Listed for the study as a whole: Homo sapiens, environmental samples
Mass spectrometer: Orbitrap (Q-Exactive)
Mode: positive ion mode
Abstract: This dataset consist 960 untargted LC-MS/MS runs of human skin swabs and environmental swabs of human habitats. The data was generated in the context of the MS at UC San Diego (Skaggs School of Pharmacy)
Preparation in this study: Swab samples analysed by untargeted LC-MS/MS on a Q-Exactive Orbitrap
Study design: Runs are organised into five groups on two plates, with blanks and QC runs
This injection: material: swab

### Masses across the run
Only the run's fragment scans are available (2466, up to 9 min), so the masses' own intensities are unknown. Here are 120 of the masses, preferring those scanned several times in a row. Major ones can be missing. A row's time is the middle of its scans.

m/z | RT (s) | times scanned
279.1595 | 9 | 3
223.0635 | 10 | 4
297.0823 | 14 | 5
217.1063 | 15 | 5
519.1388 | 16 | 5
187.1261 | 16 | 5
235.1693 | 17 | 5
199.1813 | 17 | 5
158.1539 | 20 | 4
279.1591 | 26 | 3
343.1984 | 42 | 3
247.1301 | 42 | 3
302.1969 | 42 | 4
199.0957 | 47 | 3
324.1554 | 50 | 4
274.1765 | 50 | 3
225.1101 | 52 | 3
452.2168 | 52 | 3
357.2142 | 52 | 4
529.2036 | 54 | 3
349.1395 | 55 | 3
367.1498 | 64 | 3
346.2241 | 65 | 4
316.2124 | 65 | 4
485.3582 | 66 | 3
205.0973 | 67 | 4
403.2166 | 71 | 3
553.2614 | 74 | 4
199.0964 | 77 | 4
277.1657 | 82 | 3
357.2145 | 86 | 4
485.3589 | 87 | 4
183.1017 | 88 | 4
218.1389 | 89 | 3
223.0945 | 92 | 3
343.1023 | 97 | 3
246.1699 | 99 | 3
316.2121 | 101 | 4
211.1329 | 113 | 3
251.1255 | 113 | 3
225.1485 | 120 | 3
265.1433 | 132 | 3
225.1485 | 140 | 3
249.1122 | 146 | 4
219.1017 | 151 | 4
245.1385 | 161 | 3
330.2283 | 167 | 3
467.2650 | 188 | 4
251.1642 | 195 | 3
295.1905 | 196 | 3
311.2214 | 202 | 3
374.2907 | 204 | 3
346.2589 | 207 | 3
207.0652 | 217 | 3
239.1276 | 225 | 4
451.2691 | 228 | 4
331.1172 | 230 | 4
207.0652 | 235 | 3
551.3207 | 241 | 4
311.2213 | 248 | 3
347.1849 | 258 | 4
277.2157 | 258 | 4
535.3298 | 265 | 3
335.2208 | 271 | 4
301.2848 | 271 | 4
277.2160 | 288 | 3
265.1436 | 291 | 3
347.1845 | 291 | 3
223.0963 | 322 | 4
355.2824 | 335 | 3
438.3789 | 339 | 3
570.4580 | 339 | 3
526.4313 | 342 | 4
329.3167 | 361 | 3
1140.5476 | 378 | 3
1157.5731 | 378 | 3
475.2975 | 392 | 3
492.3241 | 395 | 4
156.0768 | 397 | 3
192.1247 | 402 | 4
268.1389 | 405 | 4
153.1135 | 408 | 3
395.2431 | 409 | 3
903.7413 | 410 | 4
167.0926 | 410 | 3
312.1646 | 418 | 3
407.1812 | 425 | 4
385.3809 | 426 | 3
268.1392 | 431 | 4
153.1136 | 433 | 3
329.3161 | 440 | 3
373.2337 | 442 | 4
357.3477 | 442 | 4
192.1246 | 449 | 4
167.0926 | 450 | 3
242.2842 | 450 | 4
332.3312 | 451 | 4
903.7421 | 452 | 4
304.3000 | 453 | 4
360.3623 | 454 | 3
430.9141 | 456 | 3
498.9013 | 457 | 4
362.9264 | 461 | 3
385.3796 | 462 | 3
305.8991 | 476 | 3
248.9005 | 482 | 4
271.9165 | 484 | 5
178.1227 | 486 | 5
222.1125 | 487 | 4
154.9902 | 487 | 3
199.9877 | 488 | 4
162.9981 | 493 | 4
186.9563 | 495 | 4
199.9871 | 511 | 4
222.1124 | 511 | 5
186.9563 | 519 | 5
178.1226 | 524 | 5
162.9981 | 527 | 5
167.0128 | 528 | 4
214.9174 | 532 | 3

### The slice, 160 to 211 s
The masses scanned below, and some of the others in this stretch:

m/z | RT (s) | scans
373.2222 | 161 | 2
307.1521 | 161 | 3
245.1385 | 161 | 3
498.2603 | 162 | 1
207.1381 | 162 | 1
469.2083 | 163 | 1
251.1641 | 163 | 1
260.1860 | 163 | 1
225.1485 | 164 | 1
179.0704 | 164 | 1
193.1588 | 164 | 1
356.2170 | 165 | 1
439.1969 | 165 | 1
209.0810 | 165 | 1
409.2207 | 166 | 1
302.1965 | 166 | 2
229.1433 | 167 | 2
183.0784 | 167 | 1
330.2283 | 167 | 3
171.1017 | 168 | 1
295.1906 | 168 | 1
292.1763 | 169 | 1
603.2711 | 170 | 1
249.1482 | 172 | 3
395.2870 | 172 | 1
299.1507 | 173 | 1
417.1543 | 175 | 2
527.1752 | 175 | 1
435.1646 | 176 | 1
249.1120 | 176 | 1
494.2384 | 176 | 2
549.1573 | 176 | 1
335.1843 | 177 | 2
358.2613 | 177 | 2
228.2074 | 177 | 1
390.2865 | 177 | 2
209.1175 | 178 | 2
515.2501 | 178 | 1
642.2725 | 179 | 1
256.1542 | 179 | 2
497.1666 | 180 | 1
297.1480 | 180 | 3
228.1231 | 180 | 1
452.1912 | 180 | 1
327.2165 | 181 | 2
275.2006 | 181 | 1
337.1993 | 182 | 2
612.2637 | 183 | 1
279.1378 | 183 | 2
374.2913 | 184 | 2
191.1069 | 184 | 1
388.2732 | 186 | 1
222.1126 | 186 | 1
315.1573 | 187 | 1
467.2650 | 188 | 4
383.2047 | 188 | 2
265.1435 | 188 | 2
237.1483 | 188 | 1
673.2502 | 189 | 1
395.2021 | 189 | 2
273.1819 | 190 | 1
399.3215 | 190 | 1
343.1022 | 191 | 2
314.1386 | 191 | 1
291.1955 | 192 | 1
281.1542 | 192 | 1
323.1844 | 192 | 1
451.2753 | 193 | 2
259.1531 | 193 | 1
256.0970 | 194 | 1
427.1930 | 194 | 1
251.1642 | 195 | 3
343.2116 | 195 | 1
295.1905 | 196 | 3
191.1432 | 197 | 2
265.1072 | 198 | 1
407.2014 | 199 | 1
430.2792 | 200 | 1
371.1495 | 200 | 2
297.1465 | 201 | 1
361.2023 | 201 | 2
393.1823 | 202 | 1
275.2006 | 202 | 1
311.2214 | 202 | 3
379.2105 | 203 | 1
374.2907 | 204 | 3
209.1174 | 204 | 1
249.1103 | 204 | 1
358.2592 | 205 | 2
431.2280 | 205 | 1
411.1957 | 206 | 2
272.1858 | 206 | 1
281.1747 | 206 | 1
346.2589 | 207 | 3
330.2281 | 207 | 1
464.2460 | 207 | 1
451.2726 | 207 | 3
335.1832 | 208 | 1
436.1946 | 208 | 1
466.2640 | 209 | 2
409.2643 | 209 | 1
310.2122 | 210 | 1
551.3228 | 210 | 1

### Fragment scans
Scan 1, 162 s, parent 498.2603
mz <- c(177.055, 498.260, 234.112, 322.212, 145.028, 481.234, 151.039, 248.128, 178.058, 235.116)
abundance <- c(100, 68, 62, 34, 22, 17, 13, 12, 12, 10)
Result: Ion formula C27H36N3O6+; adduct and structure open. Confidence 1.00. Class: Phenols.
Assigned peaks:
  m/z 498.260 C27H36N3O6+ precursor
  m/z 481.234 C27H33N2O6+
  m/z 322.212 C17H28N3O3+
  m/z 248.128 C14H18NO3+
  m/z 234.112 C13H16NO3+
  m/z 177.055 C10H9O3+
  m/z 151.039 C8H7O3+
  m/z 145.028 C9H5O2+

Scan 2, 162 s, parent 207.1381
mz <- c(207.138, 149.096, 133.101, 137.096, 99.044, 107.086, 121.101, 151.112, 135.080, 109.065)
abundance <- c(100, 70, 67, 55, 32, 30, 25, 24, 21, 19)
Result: Ion formula C13H19O2+; adduct and structure open. Confidence 0.99.
Assigned peaks:
  m/z 207.138 C13H19O2+ precursor
  m/z 151.112 C10H15O+
  m/z 149.096 C10H13O+
  m/z 137.096 C9H13O+
  m/z 109.065 C7H9O+
  m/z 107.086 C8H11+
  m/z 99.044 C5H7O2+

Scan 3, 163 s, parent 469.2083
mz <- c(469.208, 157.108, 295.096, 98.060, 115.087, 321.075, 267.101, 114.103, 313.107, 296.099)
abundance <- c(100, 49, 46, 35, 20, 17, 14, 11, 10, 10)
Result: Likely formula C24H28N4O6 ([M+H]+, ion C24H29N4O6+). Confidence 0.84.
Assigned peaks:
  m/z 469.208 C24H29N4O6+ precursor
  m/z 321.075 C19H13O5+
  m/z 313.107 C18H17O5+
  m/z 295.096 C18H15O4+
  m/z 267.101 C17H15O3+
  m/z 157.108 C6H13N4O+
  m/z 115.087 C5H11N2O+
  m/z 114.103 C5H12N3+
  m/z 98.060 C5H8NO+

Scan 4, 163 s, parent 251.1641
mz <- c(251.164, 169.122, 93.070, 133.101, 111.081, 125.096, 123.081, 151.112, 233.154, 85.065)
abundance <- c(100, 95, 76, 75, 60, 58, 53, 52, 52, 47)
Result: Ion formula C15H23O3+; adduct and structure open. Confidence 1.00.
Assigned peaks:
  m/z 251.164 C15H23O3+ precursor
  m/z 233.154 C15H21O2+
  m/z 169.122 C10H17O2+
  m/z 151.112 C10H15O+
  m/z 111.081 C7H11O+
  m/z 93.070 C7H9+
  m/z 85.065 C5H9O+

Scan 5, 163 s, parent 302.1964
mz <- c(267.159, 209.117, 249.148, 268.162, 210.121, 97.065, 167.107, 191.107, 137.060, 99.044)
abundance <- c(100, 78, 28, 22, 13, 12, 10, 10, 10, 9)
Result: Likely formula C15H24O5 ([M+NH4]+, ion C15H28NO5+). Confidence 0.98.
Assigned peaks:
  m/z 267.159 C15H23O4+
  m/z 249.148 C15H21O3+
  m/z 209.117 C12H17O3+
  m/z 191.107 C12H15O2+
  m/z 167.107 C10H15O2+
  m/z 137.060 C8H9O2+
  m/z 99.044 C5H7O2+
  m/z 97.065 C6H9O+

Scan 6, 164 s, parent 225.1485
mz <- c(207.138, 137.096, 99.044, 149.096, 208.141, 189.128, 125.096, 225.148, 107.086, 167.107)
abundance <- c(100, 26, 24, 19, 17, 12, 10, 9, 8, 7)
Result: Ion formula C13H21O3+; adduct and structure open. Confidence 1.00.
Assigned peaks:
  m/z 225.148 C13H21O3+ precursor
  m/z 207.138 C13H19O2+
  m/z 189.128 C13H17O+
  m/z 167.107 C10H15O2+
  m/z 149.096 C10H13O+
  m/z 137.096 C9H13O+
  m/z 107.086 C8H11+
  m/z 99.044 C5H7O2+

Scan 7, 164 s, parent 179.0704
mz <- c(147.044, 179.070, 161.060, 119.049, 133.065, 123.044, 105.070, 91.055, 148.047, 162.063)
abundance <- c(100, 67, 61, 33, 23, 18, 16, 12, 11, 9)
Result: C10H10O3, seen as [M+H]+. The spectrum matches Coniferyl aldehyde, COc1cc(C=CC=O)ccc1O (MSI level 2).
Assigned peaks:
  m/z 179.070 C10H11O3+ precursor
  m/z 161.060 C10H9O2+
  m/z 147.044 C9H7O2+ coumaroyl acylium
  m/z 133.065 C9H9O+
  m/z 123.044 C7H7O2+ (*c1ccc(O)c(OC)c1)
  m/z 119.049 C8H7O+
  m/z 105.070 C8H9+
  m/z 91.055 C7H7+ benzyl/tropylium

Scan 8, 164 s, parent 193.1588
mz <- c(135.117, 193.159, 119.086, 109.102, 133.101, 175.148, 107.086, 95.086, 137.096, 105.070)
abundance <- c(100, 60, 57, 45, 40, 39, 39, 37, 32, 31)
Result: Ion formula C13H21O+; adduct and structure open. Confidence 1.00.
Assigned peaks:
  m/z 193.159 C13H21O+ precursor
  m/z 175.148 C13H19+
  m/z 137.096 C9H13O+
  m/z 135.117 C10H15+
  m/z 119.086 C9H11+
  m/z 109.102 C8H13+
  m/z 107.086 C8H11+
  m/z 105.070 C8H9+
  m/z 95.086 C7H11+

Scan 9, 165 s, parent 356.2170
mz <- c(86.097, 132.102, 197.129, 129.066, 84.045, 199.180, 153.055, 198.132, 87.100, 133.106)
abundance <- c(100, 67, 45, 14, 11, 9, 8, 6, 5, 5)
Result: Ion formula C17H30N3O5+; adduct and structure open. Confidence 1.00.
Assigned peaks:
  m/z 199.180 C11H23N2O+
  m/z 197.129 C10H17N2O2+
  m/z 153.055 C8H9O3+
  m/z 132.102 C6H14NO2+
  m/z 129.066 C5H9N2O2+
  m/z 86.097 C5H12N+
  m/z 84.045 C4H6NO+

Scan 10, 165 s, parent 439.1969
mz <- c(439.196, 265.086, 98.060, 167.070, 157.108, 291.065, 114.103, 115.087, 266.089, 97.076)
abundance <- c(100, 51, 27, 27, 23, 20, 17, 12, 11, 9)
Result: [M+H]+ of C23H26N4O5; a weak lead is NC(N)=NCCCCNC(=O)C1c2cc(C=CC(=O)O)ccc2OC1c1ccc(O)cc1 or something close to it. Confidence 0.51.
Assigned peaks:
  m/z 439.196 C23H27N4O5+ precursor
  m/z 291.065 C18H11O4+
  m/z 265.086 C17H13O3+
  m/z 167.070 C9H11O3+
  m/z 157.108 C6H13N4O+
  m/z 115.087 C5H11N2O+
  m/z 114.103 C5H12N3+
  m/z 98.060 C5H8NO+
  m/z 97.076 C5H9N2+
Ranked candidates for C23H26N4O5 [M+H]+:
  NC(N)=NCCCCNC(=O)C1c2cc(C=CC(=O)O)ccc2OC1c1ccc(O)cc1: 0.38
  NC(N)=NCCCCNC(=O)C=Cc1ccc2c(c1)C(C(=O)O)C(c1ccc(O)cc1)O2: 0.07
  N=C(N)NCCCCNC(=O)C1C(=Cc2ccc(O)cc2)C(=O)OC1c1ccc(O)cc1 (in silico): 0.03
  something else: 0.52

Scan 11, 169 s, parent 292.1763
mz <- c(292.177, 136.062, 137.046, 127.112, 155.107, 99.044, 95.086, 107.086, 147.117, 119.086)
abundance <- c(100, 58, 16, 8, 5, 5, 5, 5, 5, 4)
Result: Ion formula C13H26NO6+; adduct and structure open. This ion alone may not settle the call.

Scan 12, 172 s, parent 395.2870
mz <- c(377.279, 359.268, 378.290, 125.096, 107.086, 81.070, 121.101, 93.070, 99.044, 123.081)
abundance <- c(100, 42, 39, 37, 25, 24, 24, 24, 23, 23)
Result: Small ions: 107.086 C8H11+, 99.044 C5H7O2+, 93.070 C7H9+, 81.070 C6H9+.

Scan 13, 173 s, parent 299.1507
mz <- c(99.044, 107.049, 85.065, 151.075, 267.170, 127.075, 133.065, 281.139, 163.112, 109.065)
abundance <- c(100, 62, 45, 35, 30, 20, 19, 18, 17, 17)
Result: Likely formula C15H22O6 ([M+H]+, ion C15H23O6+). Confidence 0.71.
Assigned peaks:
  m/z 281.139 C15H21O5+
  m/z 163.112 C11H15O+
  m/z 151.075 C9H11O2+
  m/z 133.065 C9H9O+
  m/z 127.075 C7H11O2+
  m/z 109.065 C7H9O+
  m/z 107.049 C7H7O+
  m/z 99.044 C5H7O2+
  m/z 85.065 C5H9O+

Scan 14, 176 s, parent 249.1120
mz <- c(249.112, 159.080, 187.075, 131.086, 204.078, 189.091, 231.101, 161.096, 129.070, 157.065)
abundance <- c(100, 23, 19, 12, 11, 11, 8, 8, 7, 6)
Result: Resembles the [M+H-H2O]+ spectrum of 1-[3-hydroxy-2-(2-hydroxypropan-2-yl)-2,3-dihydro-1-benzofuran-5-yl]ethanone (CC(=O)c1ccc2c(c1)C(O)C(C(C)(C)O)O2, m/z 219.1016); the precursor differs by +CH2O. Ion formula C14H17O4+. The link is tentative.
Assigned peaks:
  m/z 249.112 C14H17O4+ precursor
  m/z 231.101 C14H15O3+
  m/z 204.078 C12H12O3+•
  m/z 189.091 C12H13O2+
  m/z 187.075 C12H11O2+
  m/z 161.096 C11H13O+
  m/z 159.080 C11H11O+
  m/z 157.065 C11H9O+
  m/z 131.086 C10H11+
  m/z 129.070 C10H9+

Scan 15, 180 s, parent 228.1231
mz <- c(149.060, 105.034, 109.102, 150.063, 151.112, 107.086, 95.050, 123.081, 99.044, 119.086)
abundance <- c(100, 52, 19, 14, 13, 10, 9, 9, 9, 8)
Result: Tentatively 2-(2-Hydroxyethoxy)ethyl benzoate, O=C(OCCOCCO)c1ccccc1 (C11H14O4, [M+NH4]+). Confidence 0.58.
Assigned peaks:
  m/z 151.112 C10H15O+
  m/z 149.060 C9H9O2+
  m/z 119.086 C9H11+
  m/z 109.102 C8H13+
  m/z 107.086 C8H11+
  m/z 105.034 C7H5O+
  m/z 99.044 C5H7O2+
  m/z 95.050 C6H7O+
Ranked candidates for C11H14O4 [M+NH4]+:
  2-(2-Hydroxyethoxy)ethyl benzoate, O=C(OCCOCCO)c1ccccc1: 0.58
  something else: 0.42

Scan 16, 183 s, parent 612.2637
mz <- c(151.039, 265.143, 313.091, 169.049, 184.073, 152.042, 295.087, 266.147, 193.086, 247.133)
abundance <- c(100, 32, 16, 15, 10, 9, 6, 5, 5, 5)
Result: Likely formula C29H38O13 ([M+NH4]+, ion C29H42NO13+). Confidence 0.97.
Assigned peaks:
  m/z 313.091 C14H17O8+
  m/z 265.143 C15H21O4+
  m/z 247.133 C15H19O3+
  m/z 193.086 C11H13O3+
  m/z 169.049 C8H9O4+
  m/z 151.039 C8H7O3+
Ranked candidates for C29H38O13 [M+NH4]+:
  COc1cc(C(=O)OCC2OC(OC3CC4(C)COC(C)(C3)C4(O)C=CC(C)=CC(=O)O)C(O)C(O)C2O)ccc1O: 0.44
  something else: 0.56

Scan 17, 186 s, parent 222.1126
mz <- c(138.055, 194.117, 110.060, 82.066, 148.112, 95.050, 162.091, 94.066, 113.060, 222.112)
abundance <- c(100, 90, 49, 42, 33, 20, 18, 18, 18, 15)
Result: Ion formula C12H16NO3+; adduct and structure open. Confidence 0.99.
Assigned peaks:
  m/z 222.112 C12H16NO3+ precursor
  m/z 194.117 C11H16NO2+
  m/z 162.091 C10H12NO+
  m/z 148.112 C10H14N+
  m/z 138.055 C7H8NO2+
  m/z 113.060 C6H9O2+
  m/z 110.060 C6H8NO+
  m/z 95.050 C6H7O+
  m/z 94.066 C6H8N+
  m/z 82.066 C5H8N+

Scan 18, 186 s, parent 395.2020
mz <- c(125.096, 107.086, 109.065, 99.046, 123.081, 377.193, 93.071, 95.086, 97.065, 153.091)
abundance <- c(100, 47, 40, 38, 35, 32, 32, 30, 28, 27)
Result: Neutral losses: H2O to 377.193. Formula candidates: C16H31N2O9+ 0.62. If right, neutral C16H30N2O9, [M+H]+. If C16H31N2O9+: fragments: 377.193 C16H29N2O8+, 153.091 C9H13O2+, 109.065 C7H9O+, 107.086 C8H11+, 97.065 C6H9O+, 95.086 C7H11+.

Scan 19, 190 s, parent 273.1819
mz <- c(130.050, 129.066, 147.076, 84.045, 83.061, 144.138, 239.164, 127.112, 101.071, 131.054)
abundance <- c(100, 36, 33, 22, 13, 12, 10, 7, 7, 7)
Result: Ion formula C13H25N2O4+; adduct and structure open. Confidence 1.00.
Assigned peaks:
  m/z 147.076 C5H11N2O3+
  m/z 144.138 C8H18NO+
  m/z 130.050 C5H8NO3+
  m/z 129.066 C5H9N2O2+
  m/z 127.112 C8H15O+
  m/z 101.071 C4H9N2O+
  m/z 84.045 C4H6NO+
  m/z 83.061 C4H7N2+

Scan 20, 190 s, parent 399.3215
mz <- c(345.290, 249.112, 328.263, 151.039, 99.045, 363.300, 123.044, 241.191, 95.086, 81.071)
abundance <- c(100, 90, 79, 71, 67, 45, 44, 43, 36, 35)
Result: Tentative composition C22H43N2O4+. Confidence 0.57.
Assigned peaks:
  m/z 363.300 C22H39N2O2+
  m/z 345.290 C22H37N2O+
  m/z 328.263 C22H34NO+
  m/z 241.191 C13H25N2O2+
  m/z 151.039 C8H7O3+
  m/z 123.044 C7H7O2+
  m/z 99.045 C5H7O2+
  m/z 95.086 C7H11+
  m/z 81.071 C6H9+

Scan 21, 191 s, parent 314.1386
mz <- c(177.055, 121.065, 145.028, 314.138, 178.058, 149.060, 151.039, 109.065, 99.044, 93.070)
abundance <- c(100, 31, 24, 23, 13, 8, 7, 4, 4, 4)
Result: Formula C18H19NO4, ion [M+H]+. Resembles feruloyltyramine (COc1cc(C=CC(O)=NCCc2ccc(O)cc2)ccc1O) but not peak for peak; possibly an isomer.
Assigned peaks:
  m/z 314.138 C18H20NO4+ precursor
  m/z 177.055 C10H9O3+
  m/z 145.028 C9H5O2+
  m/z 121.065 C8H9O+
  m/z 93.070 C7H9+

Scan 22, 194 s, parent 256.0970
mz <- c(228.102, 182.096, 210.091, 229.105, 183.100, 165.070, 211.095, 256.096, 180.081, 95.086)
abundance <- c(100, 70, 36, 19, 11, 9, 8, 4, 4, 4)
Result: Ion formula C15H14NO3+; adduct and structure open. Confidence 0.99.
Assigned peaks:
  m/z 256.096 C15H14NO3+ precursor
  m/z 228.102 C14H14NO2+
  m/z 210.091 C14H12NO+
  m/z 182.096 C13H12N+
  m/z 165.070 C13H9+

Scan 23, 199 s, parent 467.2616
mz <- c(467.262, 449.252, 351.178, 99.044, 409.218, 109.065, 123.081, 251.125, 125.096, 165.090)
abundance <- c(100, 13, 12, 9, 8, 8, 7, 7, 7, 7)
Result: Likely formula C23H40O8 ([M+Na]+, ion C23H40NaO8+). This scan alone may not settle the call. Confidence 0.76.
Assigned peaks:
  m/z 467.262 C23H40NaO8+ precursor
  m/z 449.252 C23H38NaO7+
  m/z 351.178 C17H28NaO6+
  m/z 251.125 C12H20NaO4+
  m/z 165.090 C10H13O2+
  m/z 109.065 C7H9O+
  m/z 99.044 C5H7O2+

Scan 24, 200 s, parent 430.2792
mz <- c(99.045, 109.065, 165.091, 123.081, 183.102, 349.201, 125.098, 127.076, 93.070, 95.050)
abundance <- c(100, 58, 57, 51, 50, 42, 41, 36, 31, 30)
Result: Tentative composition C22H40NO7+. This scan alone may not settle the call. Confidence 0.89.
Assigned peaks:
  m/z 349.201 C20H29O5+
  m/z 183.102 C10H15O3+
  m/z 165.091 C10H13O2+
  m/z 127.076 C7H11O2+
  m/z 109.065 C7H9O+
  m/z 99.045 C5H7O2+
  m/z 95.050 C6H7O+
  m/z 93.070 C7H9+

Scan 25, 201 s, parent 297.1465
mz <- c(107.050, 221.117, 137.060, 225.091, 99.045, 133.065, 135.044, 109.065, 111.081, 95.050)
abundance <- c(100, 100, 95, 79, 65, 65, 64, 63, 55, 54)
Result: Small ions: 111.081 C7H11O+, 109.065 C7H9O+, 107.050 C7H7O+, 99.045 C5H7O2+, 95.050 C6H7O+. Formula candidates: C17H22NaO3+ 0.13.

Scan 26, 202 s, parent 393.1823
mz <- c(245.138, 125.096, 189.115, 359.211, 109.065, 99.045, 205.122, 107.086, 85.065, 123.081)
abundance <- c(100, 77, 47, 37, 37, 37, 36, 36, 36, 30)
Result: Formula C20H25FN2O5 ([M+H]+), rings plus double bonds: 9. No structure assigned.
Assigned peaks:
  m/z 245.138 C12H21O5+
  m/z 205.122 C13H17O2+
  m/z 189.115 C12H15NO+•
  m/z 99.045 C5H7O2+
  m/z 85.065 C5H9O+

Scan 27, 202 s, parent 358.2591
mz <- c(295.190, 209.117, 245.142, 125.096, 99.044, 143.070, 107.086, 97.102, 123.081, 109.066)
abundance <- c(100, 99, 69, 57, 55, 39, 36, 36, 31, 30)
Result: Tentative composition C19H36NO5+. This scan alone may not settle the call. Confidence 0.79.
Assigned peaks:
  m/z 295.190 C17H27O4+
  m/z 143.070 C7H11O3+
  m/z 107.086 C8H11+
  m/z 99.044 C5H7O2+
  m/z 97.102 C7H13+

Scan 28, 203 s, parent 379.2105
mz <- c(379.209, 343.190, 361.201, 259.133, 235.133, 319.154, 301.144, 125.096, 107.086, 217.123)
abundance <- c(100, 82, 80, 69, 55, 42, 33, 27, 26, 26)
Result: Tentative composition C19H32NaO6+. This ion alone may not settle the call. Confidence 0.79.
Assigned peaks:
  m/z 379.209 C19H32NaO6+ precursor
  m/z 259.133 C16H19O3+
  m/z 235.133 C14H19O3+
  m/z 107.086 C8H11+

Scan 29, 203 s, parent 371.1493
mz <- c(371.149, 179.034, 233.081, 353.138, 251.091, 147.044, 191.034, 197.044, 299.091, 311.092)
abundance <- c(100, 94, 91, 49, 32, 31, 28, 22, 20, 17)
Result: Ion formula C21H23O6+; adduct and structure open. Confidence 1.00.
Assigned peaks:
  m/z 371.149 C21H23O6+ precursor
  m/z 353.138 C21H21O5+
  m/z 311.092 C18H15O5+
  m/z 299.091 C17H15O5+
  m/z 251.091 C13H15O5+
  m/z 233.081 C13H13O4+
  m/z 197.044 C9H9O5+
  m/z 191.034 C10H7O4+
  m/z 179.034 C9H7O4+
  m/z 147.044 C9H7O2+

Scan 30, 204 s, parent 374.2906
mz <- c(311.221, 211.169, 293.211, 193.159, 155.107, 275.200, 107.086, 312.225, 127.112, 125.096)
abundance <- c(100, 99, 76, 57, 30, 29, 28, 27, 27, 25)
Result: Tentative composition C20H40NO5+. This scan alone may not settle the call. Confidence 0.86.
Assigned peaks:
  m/z 311.221 C18H31O4+
  m/z 293.211 C18H29O3+
  m/z 275.200 C18H27O2+
  m/z 211.169 C13H23O2+
  m/z 193.159 C13H21O+
  m/z 155.107 C9H15O2+
  m/z 127.112 C8H15O+
  m/z 107.086 C8H11+

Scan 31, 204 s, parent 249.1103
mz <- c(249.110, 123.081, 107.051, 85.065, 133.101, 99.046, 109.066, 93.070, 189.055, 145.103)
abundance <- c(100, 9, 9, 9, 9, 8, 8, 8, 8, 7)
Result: Ion formula C12H18NaO4+; adduct and structure open. This ion alone may not settle the call. Confidence 0.92.
Assigned peaks:
  m/z 249.110 C12H18NaO4+ precursor
  m/z 93.070 C7H9+
  m/z 85.065 C5H9O+

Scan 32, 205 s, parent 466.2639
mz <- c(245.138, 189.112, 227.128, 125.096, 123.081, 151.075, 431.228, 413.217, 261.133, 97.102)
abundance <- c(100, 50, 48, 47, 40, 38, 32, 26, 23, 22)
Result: Tentative composition C21H40NO10+.
Assigned peaks:
  m/z 431.228 C21H35O9+
  m/z 413.217 C21H33O8+
  m/z 261.133 C12H21O6+
  m/z 245.138 C12H21O5+
  m/z 227.128 C12H19O4+
  m/z 189.112 C9H17O4+
  m/z 151.075 C9H11O2+
  m/z 97.102 C7H13+

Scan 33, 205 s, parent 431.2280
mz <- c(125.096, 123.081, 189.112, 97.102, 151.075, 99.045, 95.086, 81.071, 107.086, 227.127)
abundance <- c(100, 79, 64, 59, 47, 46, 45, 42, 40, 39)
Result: Tentative composition C21H35O9+. This scan alone may not settle the call. Confidence 0.75.
Assigned peaks:
  m/z 227.127 C12H19O4+
  m/z 189.112 C9H17O4+
  m/z 151.075 C9H11O2+
  m/z 107.086 C8H11+
  m/z 99.045 C5H7O2+
  m/z 97.102 C7H13+
  m/z 95.086 C7H11+
  m/z 81.071 C6H9+

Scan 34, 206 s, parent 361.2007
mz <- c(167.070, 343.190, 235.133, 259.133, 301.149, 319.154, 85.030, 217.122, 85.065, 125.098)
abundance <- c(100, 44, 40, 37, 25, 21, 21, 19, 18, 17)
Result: Ion formula C21H29O5+; adduct and structure open. Confidence 0.99.
Assigned peaks:
  m/z 343.190 C21H27O4+
  m/z 319.154 C18H23O5+
  m/z 259.133 C16H19O3+
  m/z 235.133 C14H19O3+
  m/z 217.122 C14H17O2+
  m/z 167.070 C9H11O3+
  m/z 85.065 C5H9O+

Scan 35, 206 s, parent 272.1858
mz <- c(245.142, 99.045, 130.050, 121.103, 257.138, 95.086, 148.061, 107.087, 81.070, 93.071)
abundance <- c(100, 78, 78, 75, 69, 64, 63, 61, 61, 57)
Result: Tentative composition C14H26NO4+. Some main peaks are unassigned, so the spectrum may be mixed.

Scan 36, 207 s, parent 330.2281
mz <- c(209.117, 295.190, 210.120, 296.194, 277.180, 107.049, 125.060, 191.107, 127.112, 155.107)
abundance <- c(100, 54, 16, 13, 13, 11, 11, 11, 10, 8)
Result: Likely formula C17H28O5 ([M+NH4]+, ion C17H32NO5+). Some main peaks are unassigned, so the spectrum may be mixed.

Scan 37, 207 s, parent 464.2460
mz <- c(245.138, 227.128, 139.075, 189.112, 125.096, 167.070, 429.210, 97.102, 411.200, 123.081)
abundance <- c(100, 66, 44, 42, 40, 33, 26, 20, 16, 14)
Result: Tentative composition C21H38NO10+.
Assigned peaks:
  m/z 411.200 C21H31O8+
  m/z 245.138 C12H21O5+
  m/z 227.128 C12H19O4+
  m/z 189.112 C9H17O4+
  m/z 167.070 C9H11O3+
  m/z 139.075 C8H11O2+
  m/z 97.102 C7H13+

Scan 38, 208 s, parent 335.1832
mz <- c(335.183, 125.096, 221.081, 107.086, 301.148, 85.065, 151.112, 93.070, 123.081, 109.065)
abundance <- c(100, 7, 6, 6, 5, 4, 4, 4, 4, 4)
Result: Comes out with scan 36, and together they fit one molecule, C17H28O5, as [M+NH4]+ there and [M+Na]+ here. That would make the ion C17H28NaO5+.
Assigned peaks:
  m/z 335.183 C17H28NaO5+ precursor
  m/z 151.112 C10H15O+
  m/z 109.065 C7H9O+
  m/z 107.086 C8H11+
  m/z 93.070 C7H9+
  m/z 85.065 C5H9O+

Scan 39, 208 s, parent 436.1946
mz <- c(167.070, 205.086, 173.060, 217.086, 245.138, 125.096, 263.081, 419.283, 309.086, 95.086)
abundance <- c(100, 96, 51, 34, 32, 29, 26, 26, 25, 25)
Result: Small ions: 95.086 C7H11+.

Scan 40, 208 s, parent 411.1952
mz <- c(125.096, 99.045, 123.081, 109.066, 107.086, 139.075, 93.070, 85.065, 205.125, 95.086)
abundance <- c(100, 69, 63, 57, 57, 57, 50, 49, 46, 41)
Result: Small ions: 107.086 C8H11+, 99.045 C5H7O2+, 95.086 C7H11+, 93.070 C7H9+, 85.065 C5H9O+. Formula candidates: C20H31N2O5S+ 0.24.

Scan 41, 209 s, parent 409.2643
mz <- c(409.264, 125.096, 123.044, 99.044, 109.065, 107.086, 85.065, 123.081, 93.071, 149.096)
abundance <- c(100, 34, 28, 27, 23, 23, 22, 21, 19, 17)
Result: Small ions: 149.096 C10H13O+, 123.044 C7H7O2+, 109.065 C7H9O+, 107.086 C8H11+, 99.044 C5H7O2+, 85.065 C5H9O+.

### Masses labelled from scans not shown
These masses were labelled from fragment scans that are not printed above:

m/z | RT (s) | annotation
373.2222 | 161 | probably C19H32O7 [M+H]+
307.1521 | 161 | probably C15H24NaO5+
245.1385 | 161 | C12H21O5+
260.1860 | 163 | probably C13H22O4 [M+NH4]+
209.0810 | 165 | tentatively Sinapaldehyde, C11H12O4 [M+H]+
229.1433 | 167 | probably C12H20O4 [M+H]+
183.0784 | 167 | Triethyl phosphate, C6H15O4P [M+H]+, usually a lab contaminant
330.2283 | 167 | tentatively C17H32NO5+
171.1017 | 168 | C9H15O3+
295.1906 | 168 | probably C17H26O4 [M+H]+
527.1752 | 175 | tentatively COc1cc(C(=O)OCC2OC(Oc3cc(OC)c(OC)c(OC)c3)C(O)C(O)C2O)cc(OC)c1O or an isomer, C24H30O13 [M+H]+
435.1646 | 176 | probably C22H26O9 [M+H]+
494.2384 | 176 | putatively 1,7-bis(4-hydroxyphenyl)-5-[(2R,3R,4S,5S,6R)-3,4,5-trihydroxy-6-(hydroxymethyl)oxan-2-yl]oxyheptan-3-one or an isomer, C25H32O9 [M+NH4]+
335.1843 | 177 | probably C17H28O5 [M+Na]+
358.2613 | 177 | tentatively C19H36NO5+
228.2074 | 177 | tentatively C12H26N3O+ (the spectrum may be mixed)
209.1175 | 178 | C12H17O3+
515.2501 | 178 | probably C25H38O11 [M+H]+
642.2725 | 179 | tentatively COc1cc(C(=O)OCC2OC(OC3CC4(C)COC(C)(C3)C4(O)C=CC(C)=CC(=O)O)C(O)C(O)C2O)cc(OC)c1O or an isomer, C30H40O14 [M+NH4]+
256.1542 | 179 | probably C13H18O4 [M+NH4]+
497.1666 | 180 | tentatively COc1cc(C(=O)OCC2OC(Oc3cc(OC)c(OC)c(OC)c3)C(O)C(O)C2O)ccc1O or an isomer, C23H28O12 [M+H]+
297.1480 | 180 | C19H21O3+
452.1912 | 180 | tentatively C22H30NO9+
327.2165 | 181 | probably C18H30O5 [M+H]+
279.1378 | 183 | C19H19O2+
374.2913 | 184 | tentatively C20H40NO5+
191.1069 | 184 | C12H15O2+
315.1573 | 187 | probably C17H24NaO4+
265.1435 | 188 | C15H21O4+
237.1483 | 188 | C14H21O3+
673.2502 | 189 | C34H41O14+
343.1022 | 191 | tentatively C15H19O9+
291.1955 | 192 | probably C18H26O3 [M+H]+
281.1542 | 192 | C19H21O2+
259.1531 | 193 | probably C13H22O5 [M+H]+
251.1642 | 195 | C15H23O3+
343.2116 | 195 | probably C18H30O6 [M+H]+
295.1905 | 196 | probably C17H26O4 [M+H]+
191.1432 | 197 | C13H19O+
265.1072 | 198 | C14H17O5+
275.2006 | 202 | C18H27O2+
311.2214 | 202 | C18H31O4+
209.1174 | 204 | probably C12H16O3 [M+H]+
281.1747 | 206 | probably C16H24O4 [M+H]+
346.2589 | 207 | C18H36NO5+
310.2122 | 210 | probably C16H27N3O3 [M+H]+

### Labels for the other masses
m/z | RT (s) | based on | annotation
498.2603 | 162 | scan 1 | C27H36N3O6+
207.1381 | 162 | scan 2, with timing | probably [M+H-2H2O]+ of the molecule that gives 260.1860 (C13H22O4)
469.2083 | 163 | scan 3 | probably C24H28N4O6 [M+H]+
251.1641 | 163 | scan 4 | C15H23O3+
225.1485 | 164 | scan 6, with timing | probably [M+H-H2O]+ of the molecule that gives 260.1860 (C13H22O4)
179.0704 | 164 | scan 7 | putatively Coniferyl aldehyde, C10H10O3 [M+H]+
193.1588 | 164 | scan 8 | C13H21O+
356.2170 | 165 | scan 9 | C17H30N3O5+
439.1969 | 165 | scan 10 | tentatively NC(N)=NCCCCNC(=O)C1c2cc(C=CC(=O)O)ccc2OC1c1ccc(O)cc1 or an isomer, C23H26N4O5 [M+H]+
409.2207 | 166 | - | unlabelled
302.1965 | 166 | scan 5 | probably C15H24O5 [M+NH4]+
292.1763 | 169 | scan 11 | probably C13H26NO6+
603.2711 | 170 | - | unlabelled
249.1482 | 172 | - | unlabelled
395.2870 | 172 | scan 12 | unlabelled
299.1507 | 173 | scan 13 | probably C15H22O6 [M+H]+
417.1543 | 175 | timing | probably [M+H-H2O]+ of the molecule that gives 435.1646 (C22H26O9)
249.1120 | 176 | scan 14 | C14H17O4+
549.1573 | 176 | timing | probably [M+Na]+ of the molecule that gives 527.1752 (C24H30O13)
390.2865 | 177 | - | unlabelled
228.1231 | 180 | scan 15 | tentatively 2-(2-Hydroxyethoxy)ethyl benzoate, C11H14O4 [M+NH4]+, usually a lab contaminant
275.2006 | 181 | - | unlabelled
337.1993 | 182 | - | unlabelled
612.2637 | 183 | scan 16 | probably C29H38O13 [M+NH4]+
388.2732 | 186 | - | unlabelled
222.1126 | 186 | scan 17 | C12H16NO3+
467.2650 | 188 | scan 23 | probably C23H40O8 [M+Na]+
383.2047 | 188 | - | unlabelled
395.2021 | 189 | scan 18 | unlabelled
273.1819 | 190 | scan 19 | C13H25N2O4+
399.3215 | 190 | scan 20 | tentatively C22H43N2O4+
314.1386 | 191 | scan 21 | tentatively feruloyltyramine or an isomer, C18H19NO4 [M+H]+
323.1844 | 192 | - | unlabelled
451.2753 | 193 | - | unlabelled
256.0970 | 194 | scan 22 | C15H14NO3+
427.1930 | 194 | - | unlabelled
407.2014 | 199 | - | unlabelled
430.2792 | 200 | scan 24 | tentatively C22H40NO7+
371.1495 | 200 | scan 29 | C21H23O6+
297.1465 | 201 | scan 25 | unlabelled
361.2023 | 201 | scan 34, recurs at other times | C21H29O5+ (perhaps background, or a peak's tail)
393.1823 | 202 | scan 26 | probably C20H25FN2O5 [M+H]+
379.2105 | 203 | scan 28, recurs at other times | tentatively C19H32NaO6+ (perhaps background, or a peak's tail)
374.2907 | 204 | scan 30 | tentatively C20H40NO5+
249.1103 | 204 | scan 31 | probably C12H18NaO4+
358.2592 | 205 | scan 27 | tentatively C19H36NO5+
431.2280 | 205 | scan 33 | tentatively C21H35O9+
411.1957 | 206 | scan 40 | unlabelled
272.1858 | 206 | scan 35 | tentatively C14H26NO4+ (the spectrum may be mixed)
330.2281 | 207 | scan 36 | probably C17H28O5 [M+NH4]+ (the spectrum may be mixed)
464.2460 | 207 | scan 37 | tentatively C21H38NO10+
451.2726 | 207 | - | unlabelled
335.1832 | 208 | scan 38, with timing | probably [M+Na]+ of the molecule that gives 330.2281 (C17H28O5)
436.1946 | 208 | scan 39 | unlabelled
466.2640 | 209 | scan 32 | tentatively C21H40NO10+
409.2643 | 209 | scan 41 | unlabelled
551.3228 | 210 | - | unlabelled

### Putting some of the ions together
- At 163 s, 3 masses probably come from one molecule, C13H22O4: 260.1860 [M+NH4]+, 225.1485 [M+H-H2O]+ and 207.1381 [M+H-2H2O]+.
- At 175 s, 2 masses probably come from one molecule, tentatively COc1cc(C(=O)OCC2OC(Oc3cc(OC)c(OC)c(OC)c3)C(O)C(O)C2O)cc(OC)c1O or an isomer (C24H30O13): 527.1752 [M+H]+ and 549.1573 [M+Na]+.
- At 176 s, 2 masses probably come from one molecule, C22H26O9: 435.1646 [M+H]+ and 417.1543 [M+H-H2O]+.
- At 207 s, 2 masses probably come from one molecule, C17H28O5: 330.2281 [M+NH4]+ and 335.1832 [M+Na]+.